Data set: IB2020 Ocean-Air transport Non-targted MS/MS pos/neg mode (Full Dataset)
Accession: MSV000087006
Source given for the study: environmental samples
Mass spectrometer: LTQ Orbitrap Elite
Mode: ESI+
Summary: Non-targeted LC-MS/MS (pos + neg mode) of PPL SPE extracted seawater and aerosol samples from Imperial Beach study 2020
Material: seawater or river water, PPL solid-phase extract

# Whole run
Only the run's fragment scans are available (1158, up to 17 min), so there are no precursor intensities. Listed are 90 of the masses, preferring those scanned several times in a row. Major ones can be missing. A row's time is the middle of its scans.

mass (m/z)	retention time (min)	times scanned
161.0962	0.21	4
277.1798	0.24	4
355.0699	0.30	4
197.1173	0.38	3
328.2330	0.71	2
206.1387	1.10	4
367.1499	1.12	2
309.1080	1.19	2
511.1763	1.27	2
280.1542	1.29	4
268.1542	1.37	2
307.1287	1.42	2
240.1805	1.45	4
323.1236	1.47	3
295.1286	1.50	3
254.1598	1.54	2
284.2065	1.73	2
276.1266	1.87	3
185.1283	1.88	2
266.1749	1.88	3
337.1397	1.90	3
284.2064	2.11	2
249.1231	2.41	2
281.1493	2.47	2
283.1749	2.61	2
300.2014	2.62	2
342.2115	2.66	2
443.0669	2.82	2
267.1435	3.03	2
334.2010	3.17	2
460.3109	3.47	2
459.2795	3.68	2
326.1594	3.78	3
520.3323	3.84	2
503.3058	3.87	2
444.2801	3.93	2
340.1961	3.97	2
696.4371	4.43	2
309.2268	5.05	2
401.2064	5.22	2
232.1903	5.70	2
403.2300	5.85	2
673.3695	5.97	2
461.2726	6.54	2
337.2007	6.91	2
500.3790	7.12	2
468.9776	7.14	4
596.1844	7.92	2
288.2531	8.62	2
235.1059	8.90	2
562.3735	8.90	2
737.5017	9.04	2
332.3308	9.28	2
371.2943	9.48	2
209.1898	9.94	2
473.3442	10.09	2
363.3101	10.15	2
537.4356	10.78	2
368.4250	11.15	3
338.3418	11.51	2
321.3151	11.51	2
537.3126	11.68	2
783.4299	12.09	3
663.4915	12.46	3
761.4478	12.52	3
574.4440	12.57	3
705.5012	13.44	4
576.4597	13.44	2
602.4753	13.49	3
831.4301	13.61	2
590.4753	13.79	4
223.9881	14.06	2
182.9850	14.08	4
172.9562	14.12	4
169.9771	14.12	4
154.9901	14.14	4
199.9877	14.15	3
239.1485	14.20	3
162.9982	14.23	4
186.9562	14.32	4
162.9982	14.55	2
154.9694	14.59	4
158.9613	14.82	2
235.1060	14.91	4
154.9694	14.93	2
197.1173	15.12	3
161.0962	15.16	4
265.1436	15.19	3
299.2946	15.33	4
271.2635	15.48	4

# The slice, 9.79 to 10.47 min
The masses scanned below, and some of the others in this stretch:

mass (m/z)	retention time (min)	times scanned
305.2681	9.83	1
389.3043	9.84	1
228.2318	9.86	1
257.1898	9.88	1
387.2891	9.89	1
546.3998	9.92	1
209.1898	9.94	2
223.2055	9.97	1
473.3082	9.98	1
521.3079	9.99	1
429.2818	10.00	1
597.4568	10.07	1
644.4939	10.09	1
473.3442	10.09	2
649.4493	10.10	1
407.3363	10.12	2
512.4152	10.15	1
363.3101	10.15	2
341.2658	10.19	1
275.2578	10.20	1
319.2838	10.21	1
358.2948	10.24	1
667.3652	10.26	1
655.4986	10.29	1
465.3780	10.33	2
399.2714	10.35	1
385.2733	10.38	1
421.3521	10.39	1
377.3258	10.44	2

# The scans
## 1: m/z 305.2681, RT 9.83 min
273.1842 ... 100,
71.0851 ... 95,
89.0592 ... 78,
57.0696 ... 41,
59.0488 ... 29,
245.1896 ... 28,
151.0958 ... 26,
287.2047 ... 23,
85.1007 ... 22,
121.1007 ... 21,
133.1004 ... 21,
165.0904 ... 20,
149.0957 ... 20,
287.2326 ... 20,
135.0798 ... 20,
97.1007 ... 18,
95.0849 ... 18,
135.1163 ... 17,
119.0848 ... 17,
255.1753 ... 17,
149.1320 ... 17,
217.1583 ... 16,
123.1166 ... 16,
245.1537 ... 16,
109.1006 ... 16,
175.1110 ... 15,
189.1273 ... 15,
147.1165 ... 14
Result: Likely formula C17H36O4 ([M+H]+, ion C17H37O4+). (p = 0.96). Class: Organooxygen compounds.
Peak assignments:
- 57.0696: C4H9+
- 59.0488: C3H7O+
- 71.0851: C5H11+
- 85.1007: C6H13+
- 95.0849: C7H11+
- 97.1007: C7H13+
- 109.1006: C8H13+
- 119.0848: C9H11+
- 121.1007: C9H13+
- 123.1166: C9H15+
- 133.1004: C10H13+
- 135.1163: C10H15+
- 147.1165: C11H15+
- 149.1320: C11H17+
- 151.0958: C6H15O4+

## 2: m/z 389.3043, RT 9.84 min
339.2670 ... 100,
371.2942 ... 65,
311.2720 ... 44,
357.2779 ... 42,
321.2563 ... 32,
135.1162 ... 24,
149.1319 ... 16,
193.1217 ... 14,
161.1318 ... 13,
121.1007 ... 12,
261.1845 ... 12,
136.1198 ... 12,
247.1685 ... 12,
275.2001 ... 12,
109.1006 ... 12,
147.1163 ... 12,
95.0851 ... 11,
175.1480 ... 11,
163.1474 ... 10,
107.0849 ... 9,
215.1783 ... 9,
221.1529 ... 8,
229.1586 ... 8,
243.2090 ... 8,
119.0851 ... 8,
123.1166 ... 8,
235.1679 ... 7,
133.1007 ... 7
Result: Ion formula C25H41O3+; adduct and structure open. (p = 1.00). Class: Steroids and steroid derivatives.
Peak assignments:
- 95.0851: C7H11+
- 107.0849: C8H11+
- 109.1006: C8H13+
- 119.0851: C9H11+
- 121.1007: C9H13+
- 123.1166: C9H15+
- 133.1007: C10H13+
- 135.1162: C10H15+
- 147.1163: C11H15+
- 149.1319: C11H17+
- 161.1318: C12H17+
- 163.1474: C12H19+
- 175.1480: C13H19+
- 193.1217: C12H17O2+
- 215.1783: C16H23+
- 221.1529: C14H21O2+
- 229.1586: C16H21O+
- 235.1679: C15H23O2+
- 243.2090: C18H27+
- 247.1685: C16H23O2+
- 261.1845: C17H25O2+
- 275.2001: C18H27O2+
- 311.2720: C23H35+
- 321.2563: C24H33+
- 339.2670: C24H35O+
- 357.2779: C24H37O2+

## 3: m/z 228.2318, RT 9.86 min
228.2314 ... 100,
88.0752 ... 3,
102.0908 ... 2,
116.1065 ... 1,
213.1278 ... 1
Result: Likely Tetradecanamide, CCCCCCCCCCCCCC(N)=O or a close isomer (C14H29NO, [M+H]+). (p = 0.74). Class: Fatty Acyls.
Peak assignments:
- 88.0752: C4H10NO+
- 102.0908: C5H12NO+
- 116.1065: C6H14NO+
- 228.2314: precursor

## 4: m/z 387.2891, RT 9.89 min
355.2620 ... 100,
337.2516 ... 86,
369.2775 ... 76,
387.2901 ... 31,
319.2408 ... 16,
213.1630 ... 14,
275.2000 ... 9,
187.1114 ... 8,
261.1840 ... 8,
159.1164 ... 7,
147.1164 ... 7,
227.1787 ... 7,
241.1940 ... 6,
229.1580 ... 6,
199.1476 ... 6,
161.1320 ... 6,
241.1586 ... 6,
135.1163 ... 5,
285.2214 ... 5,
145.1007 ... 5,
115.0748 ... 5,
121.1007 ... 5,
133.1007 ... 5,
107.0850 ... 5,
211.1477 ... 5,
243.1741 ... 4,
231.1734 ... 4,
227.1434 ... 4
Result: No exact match. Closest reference: 12-Ketolithocholic acid, CC(CCC(=O)O)C1CCC2C3CCC4CC(O)CCC4(C)C3CC(=O)C12C ([M+H-H2O]+ 373.2737), shifted by +14.0157 (+CH2). That gives C25H39O3+. The link is tentative.
Peak assignments:
- 107.0850: C8H11+
- 121.1007: C9H13+
- 133.1007: C10H13+
- 135.1163: C10H15+
- 145.1007: C11H13+
- 147.1164: C11H15+
- 159.1164: C12H15+
- 161.1320: C12H17+
- 199.1476: C15H19+
- 211.1477: C16H19+
- 213.1630: C16H21+
- 227.1787: C17H23+
- 229.1580: C16H21O+
- 231.1734: C16H23O+
- 241.1940: C18H25+
- 243.1741: C17H23O+
- 261.1840: C17H25O2+
- 275.2000: C18H27O2+
- 319.2408: C24H31+
- 337.2516: C24H33O+
- 355.2620: C24H35O2+
- 369.2775: C25H37O2+
- 387.2901: precursor

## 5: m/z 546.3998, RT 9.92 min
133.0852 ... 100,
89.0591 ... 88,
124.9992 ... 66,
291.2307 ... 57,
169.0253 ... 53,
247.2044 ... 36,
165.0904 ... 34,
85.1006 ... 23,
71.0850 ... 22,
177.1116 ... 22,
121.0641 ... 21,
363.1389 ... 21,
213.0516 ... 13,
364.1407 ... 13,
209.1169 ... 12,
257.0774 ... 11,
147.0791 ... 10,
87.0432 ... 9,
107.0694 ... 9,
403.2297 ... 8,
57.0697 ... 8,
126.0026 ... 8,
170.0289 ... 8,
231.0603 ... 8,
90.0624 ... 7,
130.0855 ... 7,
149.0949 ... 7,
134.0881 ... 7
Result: Likely formula C29H52O8 ([M+NH4]+, ion C29H56NO8+). (p = 0.93). Class: Phenol ethers.
Peak assignments:
- 57.0697: C4H9+
- 71.0850: C5H11+
- 85.1006: C6H13+
- 87.0432: C4H7O2+
- 107.0694: C4H11O3+
- 121.0641: C8H9O+
- 147.0791: C10H11O+
- 149.0949: C10H13O+
- 165.0904: C10H13O2+
- 209.1169: C12H17O3+
- 247.2044: C17H27O+
- 291.2307: C19H31O2+
- 403.2297: C20H35O8+
Ranked candidates for C29H52O8 [M+NH4]+:
- 0.49 CCCCCCCCCc1ccc(OCCOCCOCCOCCOCCOCCOCCO)cc1
- 0.06 CCCCCCC(C)(C)c1ccc(OCCOCCOCCOCCOCCOCCOCCO)cc1
- 0.05 CCC(C)CCC(CC)c1ccc(OCCOCCOCCOCCOCCOCCOCCO)cc1
- 0.03 CC(C)CCCCCCc1ccc(OCCOCCOCCOCCOCCOCCOCCO)cc1
- 0.37 none of these

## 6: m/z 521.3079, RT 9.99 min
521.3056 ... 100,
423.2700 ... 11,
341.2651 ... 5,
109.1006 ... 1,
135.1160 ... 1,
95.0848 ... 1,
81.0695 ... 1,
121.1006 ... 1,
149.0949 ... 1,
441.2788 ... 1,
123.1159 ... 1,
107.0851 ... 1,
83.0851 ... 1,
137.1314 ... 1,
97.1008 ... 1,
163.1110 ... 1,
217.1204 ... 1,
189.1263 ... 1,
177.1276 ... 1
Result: Best ion formula, uncertain: C27H46NaO8+. (p = 0.61).
Peak assignments:
- 81.0695: C6H9+
- 83.0851: C6H11+
- 95.0848: C7H11+
- 97.1008: C7H13+
- 107.0851: C8H11+
- 109.1006: C8H13+
- 121.1006: C9H13+
- 123.1159: C9H15+
- 135.1160: C10H15+
- 137.1314: C10H17+
- 149.0949: C10H13O+
- 163.1110: C11H15O+
- 177.1276: C12H17O+
- 189.1263: C13H17O+
- 217.1204: C14H17O2+
- 341.2651: C18H38NaO4+
- 423.2700: C22H40NaO6+
- 521.3056: precursor

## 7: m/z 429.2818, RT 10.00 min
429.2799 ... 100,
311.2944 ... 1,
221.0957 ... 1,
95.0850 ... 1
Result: Ion formula C21H42NaO7+; adduct and structure open. This ion alone may not settle the call.

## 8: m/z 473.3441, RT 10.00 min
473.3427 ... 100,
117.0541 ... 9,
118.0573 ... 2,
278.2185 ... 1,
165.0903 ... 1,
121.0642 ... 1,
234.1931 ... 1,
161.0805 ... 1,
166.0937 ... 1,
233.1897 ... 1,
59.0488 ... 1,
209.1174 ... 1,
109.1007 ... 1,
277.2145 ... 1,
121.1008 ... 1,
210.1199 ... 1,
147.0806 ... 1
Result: Likely formula C24H50O7 ([M+Na]+, ion C24H50NaO7+). This ion alone may not settle the call. (p = 0.71).
Peak assignments:
- 59.0488: C3H7O+
- 109.1007: C8H13+
- 117.0541: C5H9O3+
- 121.0642: C8H9O+
- 121.1008: C9H13+
- 147.0806: C10H11O+
- 161.0805: C7H13O4+
- 165.0903: C10H13O2+
- 233.1897: C16H25O+
- 473.3427: precursor

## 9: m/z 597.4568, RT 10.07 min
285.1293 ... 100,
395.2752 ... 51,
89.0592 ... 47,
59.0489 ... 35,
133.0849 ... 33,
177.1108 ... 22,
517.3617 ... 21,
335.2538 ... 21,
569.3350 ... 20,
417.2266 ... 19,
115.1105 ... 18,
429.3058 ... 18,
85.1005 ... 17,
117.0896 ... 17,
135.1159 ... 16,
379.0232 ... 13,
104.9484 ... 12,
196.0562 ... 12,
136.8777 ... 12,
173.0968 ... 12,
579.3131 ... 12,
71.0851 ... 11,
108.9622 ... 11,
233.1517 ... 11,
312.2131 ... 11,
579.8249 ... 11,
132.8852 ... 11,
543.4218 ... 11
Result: Best ion formula, uncertain: C31H65O10+.

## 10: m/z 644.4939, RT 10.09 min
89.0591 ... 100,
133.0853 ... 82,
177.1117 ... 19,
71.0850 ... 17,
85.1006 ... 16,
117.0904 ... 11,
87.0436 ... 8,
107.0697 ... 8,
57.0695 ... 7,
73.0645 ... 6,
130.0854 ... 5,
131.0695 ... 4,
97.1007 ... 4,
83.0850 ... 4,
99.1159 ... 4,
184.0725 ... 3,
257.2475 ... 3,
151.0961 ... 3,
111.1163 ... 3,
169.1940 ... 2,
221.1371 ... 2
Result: [M+NH4]+ of C32H66O11; a weak lead is CCCCCCCCCCCCOCCOCCOCCOCCOCCOCCOCCOCCOCCOCCO or something close to it. (p = 0.52). Class: Organooxygen compounds.
Peak assignments:
- 57.0695: C4H9+
- 71.0850: C5H11+
- 73.0645: C4H9O+
- 85.1006: C6H13+
- 87.0436: C4H7O2+
- 89.0591: C4H9O2+
- 107.0697: C4H11O3+
- 117.0904: C6H13O2+
- 131.0695: C6H11O3+
- 133.0853: C6H13O3+
- 177.1117: C8H17O4+

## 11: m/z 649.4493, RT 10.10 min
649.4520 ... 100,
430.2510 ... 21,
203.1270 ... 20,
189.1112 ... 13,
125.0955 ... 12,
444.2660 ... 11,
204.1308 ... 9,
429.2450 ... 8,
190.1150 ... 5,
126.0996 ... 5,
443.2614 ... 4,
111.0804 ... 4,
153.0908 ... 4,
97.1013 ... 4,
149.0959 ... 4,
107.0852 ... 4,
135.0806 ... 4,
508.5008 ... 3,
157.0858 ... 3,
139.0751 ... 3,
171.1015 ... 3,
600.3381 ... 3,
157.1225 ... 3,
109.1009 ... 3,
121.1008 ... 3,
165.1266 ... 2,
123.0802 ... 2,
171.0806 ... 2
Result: Elutes with scan 10, and together they fit one molecule, C32H66O11, as [M+NH4]+ there and [M+Na]+ here. From this scan alone: By mass alone: 165.1266 C11H17O+, 157.0858 C8H13O3+, 153.0908 C9H13O2+, 149.0959 C10H13O+, 139.0751 C8H11O2+, 125.0955 C8H13O+, 123.0802 C8H11O+, 121.1008 C9H13+, 111.0804 C7H11O+, 109.1009 C8H13+, 107.0852 C8H11+. No confident formula. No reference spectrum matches.

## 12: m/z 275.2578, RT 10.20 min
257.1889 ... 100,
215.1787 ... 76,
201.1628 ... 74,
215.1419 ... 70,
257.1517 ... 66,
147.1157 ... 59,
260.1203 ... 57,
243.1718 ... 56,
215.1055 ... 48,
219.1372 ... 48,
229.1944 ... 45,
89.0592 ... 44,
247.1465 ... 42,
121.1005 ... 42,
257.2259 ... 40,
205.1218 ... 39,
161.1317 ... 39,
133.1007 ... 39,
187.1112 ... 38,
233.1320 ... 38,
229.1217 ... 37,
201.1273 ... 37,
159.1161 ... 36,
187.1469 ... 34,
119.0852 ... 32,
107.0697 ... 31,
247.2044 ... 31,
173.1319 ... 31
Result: Ion formula C16H35O3+; adduct and structure open. This scan alone may not settle the call.

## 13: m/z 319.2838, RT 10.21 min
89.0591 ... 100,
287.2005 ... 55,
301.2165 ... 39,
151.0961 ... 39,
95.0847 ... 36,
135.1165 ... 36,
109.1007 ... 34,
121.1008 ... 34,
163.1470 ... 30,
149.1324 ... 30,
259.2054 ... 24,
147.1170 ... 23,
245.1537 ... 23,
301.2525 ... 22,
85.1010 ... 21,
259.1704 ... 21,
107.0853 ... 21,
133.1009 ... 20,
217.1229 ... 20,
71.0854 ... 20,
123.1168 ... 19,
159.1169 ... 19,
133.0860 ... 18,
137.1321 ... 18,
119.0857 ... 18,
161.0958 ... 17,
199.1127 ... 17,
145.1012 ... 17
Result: Likely Triethylene Glycol Monododecyl Ether, CCCCCCCCCCCCOCCOCCOCCO or a close isomer (C18H38O4, [M+H]+). This scan alone may not settle the call. (p = 0.76).
Peak assignments:
- 71.0854: C5H11+
- 85.1010: C6H13+
- 95.0847: C7H11+
- 107.0853: C8H11+
- 109.1007: C8H13+
- 119.0857: C9H11+
- 121.1008: C9H13+
- 123.1168: C9H15+
- 133.1009: C10H13+
- 135.1165: C10H15+
- 137.1321: C10H17+
- 147.1170: C11H15+
- 149.1324: C11H17+
- 151.0961: C6H15O4+
- 163.1470: C12H19+
Ranked candidates for C18H38O4 [M+H]+:
- 0.47 Triethylene Glycol Monododecyl Ether, CCCCCCCCCCCCOCCOCCOCCO
- 0.53 none of these

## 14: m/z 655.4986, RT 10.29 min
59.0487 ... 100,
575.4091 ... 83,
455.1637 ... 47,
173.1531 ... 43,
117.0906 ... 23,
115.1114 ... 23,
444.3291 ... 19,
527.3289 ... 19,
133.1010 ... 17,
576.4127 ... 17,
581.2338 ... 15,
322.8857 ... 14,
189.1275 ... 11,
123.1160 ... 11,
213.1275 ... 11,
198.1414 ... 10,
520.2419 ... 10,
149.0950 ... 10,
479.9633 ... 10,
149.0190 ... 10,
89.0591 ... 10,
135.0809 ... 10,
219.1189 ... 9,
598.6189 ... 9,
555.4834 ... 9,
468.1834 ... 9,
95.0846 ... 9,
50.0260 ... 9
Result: Best ion formula, uncertain: C34H71O11+. (p = 0.57).
Peak assignments:
- 59.0487: C3H7O+
- 89.0591: C4H9O2+
- 95.0846: C7H11+
- 115.1114: C7H15O+
- 117.0906: C6H13O2+
- 123.1160: C9H15+
- 133.1010: C10H13+
- 149.0950: C10H13O+
- 173.1531: C10H21O2+
- 189.1275: C13H17O+
- 213.1275: C15H17O+
Ranked candidates for C34H70O11 [M+H]+:
- 0.21 CCCCOC(C)COC(C)COC(C)COC(C)COC(C)COC(C)COC(C)COC(C)COC(C)COC(C)CO
- 0.79 none of these

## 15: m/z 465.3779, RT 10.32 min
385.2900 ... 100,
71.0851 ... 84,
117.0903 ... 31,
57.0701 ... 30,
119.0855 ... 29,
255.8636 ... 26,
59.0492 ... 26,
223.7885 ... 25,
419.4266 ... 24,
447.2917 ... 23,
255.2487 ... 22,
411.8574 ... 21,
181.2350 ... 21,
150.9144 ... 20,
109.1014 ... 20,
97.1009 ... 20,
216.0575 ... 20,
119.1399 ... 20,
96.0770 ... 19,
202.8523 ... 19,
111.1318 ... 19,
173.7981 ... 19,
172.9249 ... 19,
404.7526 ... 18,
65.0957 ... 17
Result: Best ion formula, uncertain: C25H53O7+. This scan alone may not settle the call.

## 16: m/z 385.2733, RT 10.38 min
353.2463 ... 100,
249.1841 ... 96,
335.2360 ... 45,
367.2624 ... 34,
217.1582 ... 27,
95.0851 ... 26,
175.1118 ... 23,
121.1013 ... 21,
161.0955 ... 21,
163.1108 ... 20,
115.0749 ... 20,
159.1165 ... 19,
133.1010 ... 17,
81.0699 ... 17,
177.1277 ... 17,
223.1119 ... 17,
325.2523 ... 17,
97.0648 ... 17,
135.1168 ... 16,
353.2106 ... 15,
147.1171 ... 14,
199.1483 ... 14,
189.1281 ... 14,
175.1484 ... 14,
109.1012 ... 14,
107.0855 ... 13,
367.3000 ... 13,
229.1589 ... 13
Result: Likely formula C25H36O3 ([M+H]+, ion C25H37O3+). (p = 0.89). Class: Steroids and steroid derivatives.
Peak assignments:
- 81.0699: C6H9+
- 95.0851: C7H11+
- 97.0648: C6H9O+
- 107.0855: C8H11+
- 109.1012: C8H13+
- 115.0749: C6H11O2+
- 121.1013: C9H13+
- 133.1010: C10H13+
- 135.1168: C10H15+
- 147.1171: C11H15+
- 159.1165: C12H15+
- 161.0955: C11H13O+
- 163.1108: C11H15O+
- 175.1118: C12H15O+
- 217.1582: C15H21O+
- 249.1841: C16H25O2+
- 335.2360: C24H31O+
- 353.2463: C24H33O2+
- 367.2624: C25H35O2+
Ranked candidates for C25H36O3 [M+H]+:
- 0.08 COC(=O)CCC(C)C1CCC2C3C=CC4=CC(=O)CCC4(C)C3CCC12C (in silico)
- 0.07 COC(=O)CCC(C)C1CCC2C3C(=O)C=C4C=CCCC4(C)C3CCC12C
- 0.06 CC(CCC(=O)O)C1CCC2C3C=CC4=CC(=O)CCC4(C)C3CC(C)C12C
- 0.79 none of these

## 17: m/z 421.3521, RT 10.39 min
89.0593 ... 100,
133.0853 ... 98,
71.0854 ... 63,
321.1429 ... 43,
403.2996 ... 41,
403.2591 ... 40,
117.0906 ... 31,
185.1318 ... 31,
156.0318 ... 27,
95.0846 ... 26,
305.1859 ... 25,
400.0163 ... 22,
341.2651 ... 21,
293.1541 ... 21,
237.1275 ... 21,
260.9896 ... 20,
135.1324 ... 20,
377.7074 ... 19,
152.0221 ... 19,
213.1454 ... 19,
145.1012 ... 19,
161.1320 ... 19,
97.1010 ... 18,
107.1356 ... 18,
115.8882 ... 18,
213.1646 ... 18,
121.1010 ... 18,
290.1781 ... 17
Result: Likely formula C23H48O6 ([M+H]+, ion C23H49O6+).

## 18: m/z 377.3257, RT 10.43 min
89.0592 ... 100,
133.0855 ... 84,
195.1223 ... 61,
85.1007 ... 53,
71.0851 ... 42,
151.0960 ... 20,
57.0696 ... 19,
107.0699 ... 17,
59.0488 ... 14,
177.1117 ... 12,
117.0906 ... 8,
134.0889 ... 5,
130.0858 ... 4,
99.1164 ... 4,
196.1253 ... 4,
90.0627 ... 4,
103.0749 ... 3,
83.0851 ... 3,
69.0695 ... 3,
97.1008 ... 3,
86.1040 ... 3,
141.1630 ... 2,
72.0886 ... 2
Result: [M+H]+ of C21H44O5; a weak lead is 2-[2-[2-(2-tridecoxyethoxy)ethoxy]ethoxy]ethanol, CCCCCCCCCCCCCOCCOCCOCCOCCO or something close to it. (p = 0.57). Class: Organooxygen compounds.
Peak assignments:
- 57.0696: C4H9+
- 59.0488: C3H7O+
- 71.0851: C5H11+
- 85.1007: C6H13+
- 99.1164: C7H15+
- 107.0699: C4H11O3+
- 117.0906: C6H13O2+
- 151.0960: C6H15O4+
- 195.1223: C8H19O5+

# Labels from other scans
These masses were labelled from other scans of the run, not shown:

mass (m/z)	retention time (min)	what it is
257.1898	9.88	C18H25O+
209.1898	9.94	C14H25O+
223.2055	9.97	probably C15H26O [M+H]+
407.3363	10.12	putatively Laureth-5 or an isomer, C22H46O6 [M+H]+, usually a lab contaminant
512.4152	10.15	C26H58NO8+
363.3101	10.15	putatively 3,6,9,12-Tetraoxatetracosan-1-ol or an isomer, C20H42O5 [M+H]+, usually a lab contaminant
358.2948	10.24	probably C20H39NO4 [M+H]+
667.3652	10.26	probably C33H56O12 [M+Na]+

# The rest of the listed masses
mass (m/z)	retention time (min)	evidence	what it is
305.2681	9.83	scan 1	probably C17H36O4 [M+H]+
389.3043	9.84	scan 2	C25H41O3+
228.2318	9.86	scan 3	likely Tetradecanamide or an isomer, C14H29NO [M+H]+, usually a lab contaminant
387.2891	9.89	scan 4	C25H39O3+
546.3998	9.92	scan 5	probably C29H52O8 [M+NH4]+
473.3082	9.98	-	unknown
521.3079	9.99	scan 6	tentatively C27H46NaO8+
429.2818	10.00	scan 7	probably C21H42NaO7+
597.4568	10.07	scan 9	tentatively C31H65O10+
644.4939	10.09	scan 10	tentatively CCCCCCCCCCCCOCCOCCOCCOCCOCCOCCOCCOCCOCCOCCO or an isomer, C32H66O11 [M+NH4]+, usually a lab contaminant
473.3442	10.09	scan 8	probably C24H50O7 [M+Na]+
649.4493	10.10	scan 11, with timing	probably [M+Na]+ of the molecule that gives 644.4939 (tentatively CCCCCCCCCCCCOCCOCCOCCOCCOCCOCCOCCOCCOCCOCCO or an isomer), usually a lab contaminant
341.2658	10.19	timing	probably [M+Na]+ of the molecule that gives 319.2838 (likely Triethylene Glycol Monododecyl Ether or an isomer), usually a lab contaminant
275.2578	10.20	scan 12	probably C16H35O3+
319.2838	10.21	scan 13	likely Triethylene Glycol Monododecyl Ether or an isomer, C18H38O4 [M+H]+, usually a lab contaminant
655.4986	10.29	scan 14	tentatively C34H71O11+
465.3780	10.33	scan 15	tentatively C25H53O7+
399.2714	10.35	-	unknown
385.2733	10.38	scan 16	probably C25H36O3 [M+H]+
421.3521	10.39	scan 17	probably C23H48O6 [M+H]+
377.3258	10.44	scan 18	tentatively 2-[2-[2-(2-tridecoxyethoxy)ethoxy]ethoxy]ethanol or an isomer, C21H44O5 [M+H]+, usually a lab contaminant

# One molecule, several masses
- At 10.09 min, 2 masses probably come from one molecule, tentatively CCCCCCCCCCCCOCCOCCOCCOCCOCCOCCOCCOCCOCCOCCO or an isomer (C32H66O11), usually a lab contaminant: 644.4939 [M+NH4]+ and 649.4493 [M+Na]+.
- At 10.21 min, 2 masses probably come from one molecule, likely Triethylene Glycol Monododecyl Ether or an isomer (C18H38O4), usually a lab contaminant: 319.2838 [M+H]+ and 341.2658 [M+Na]+.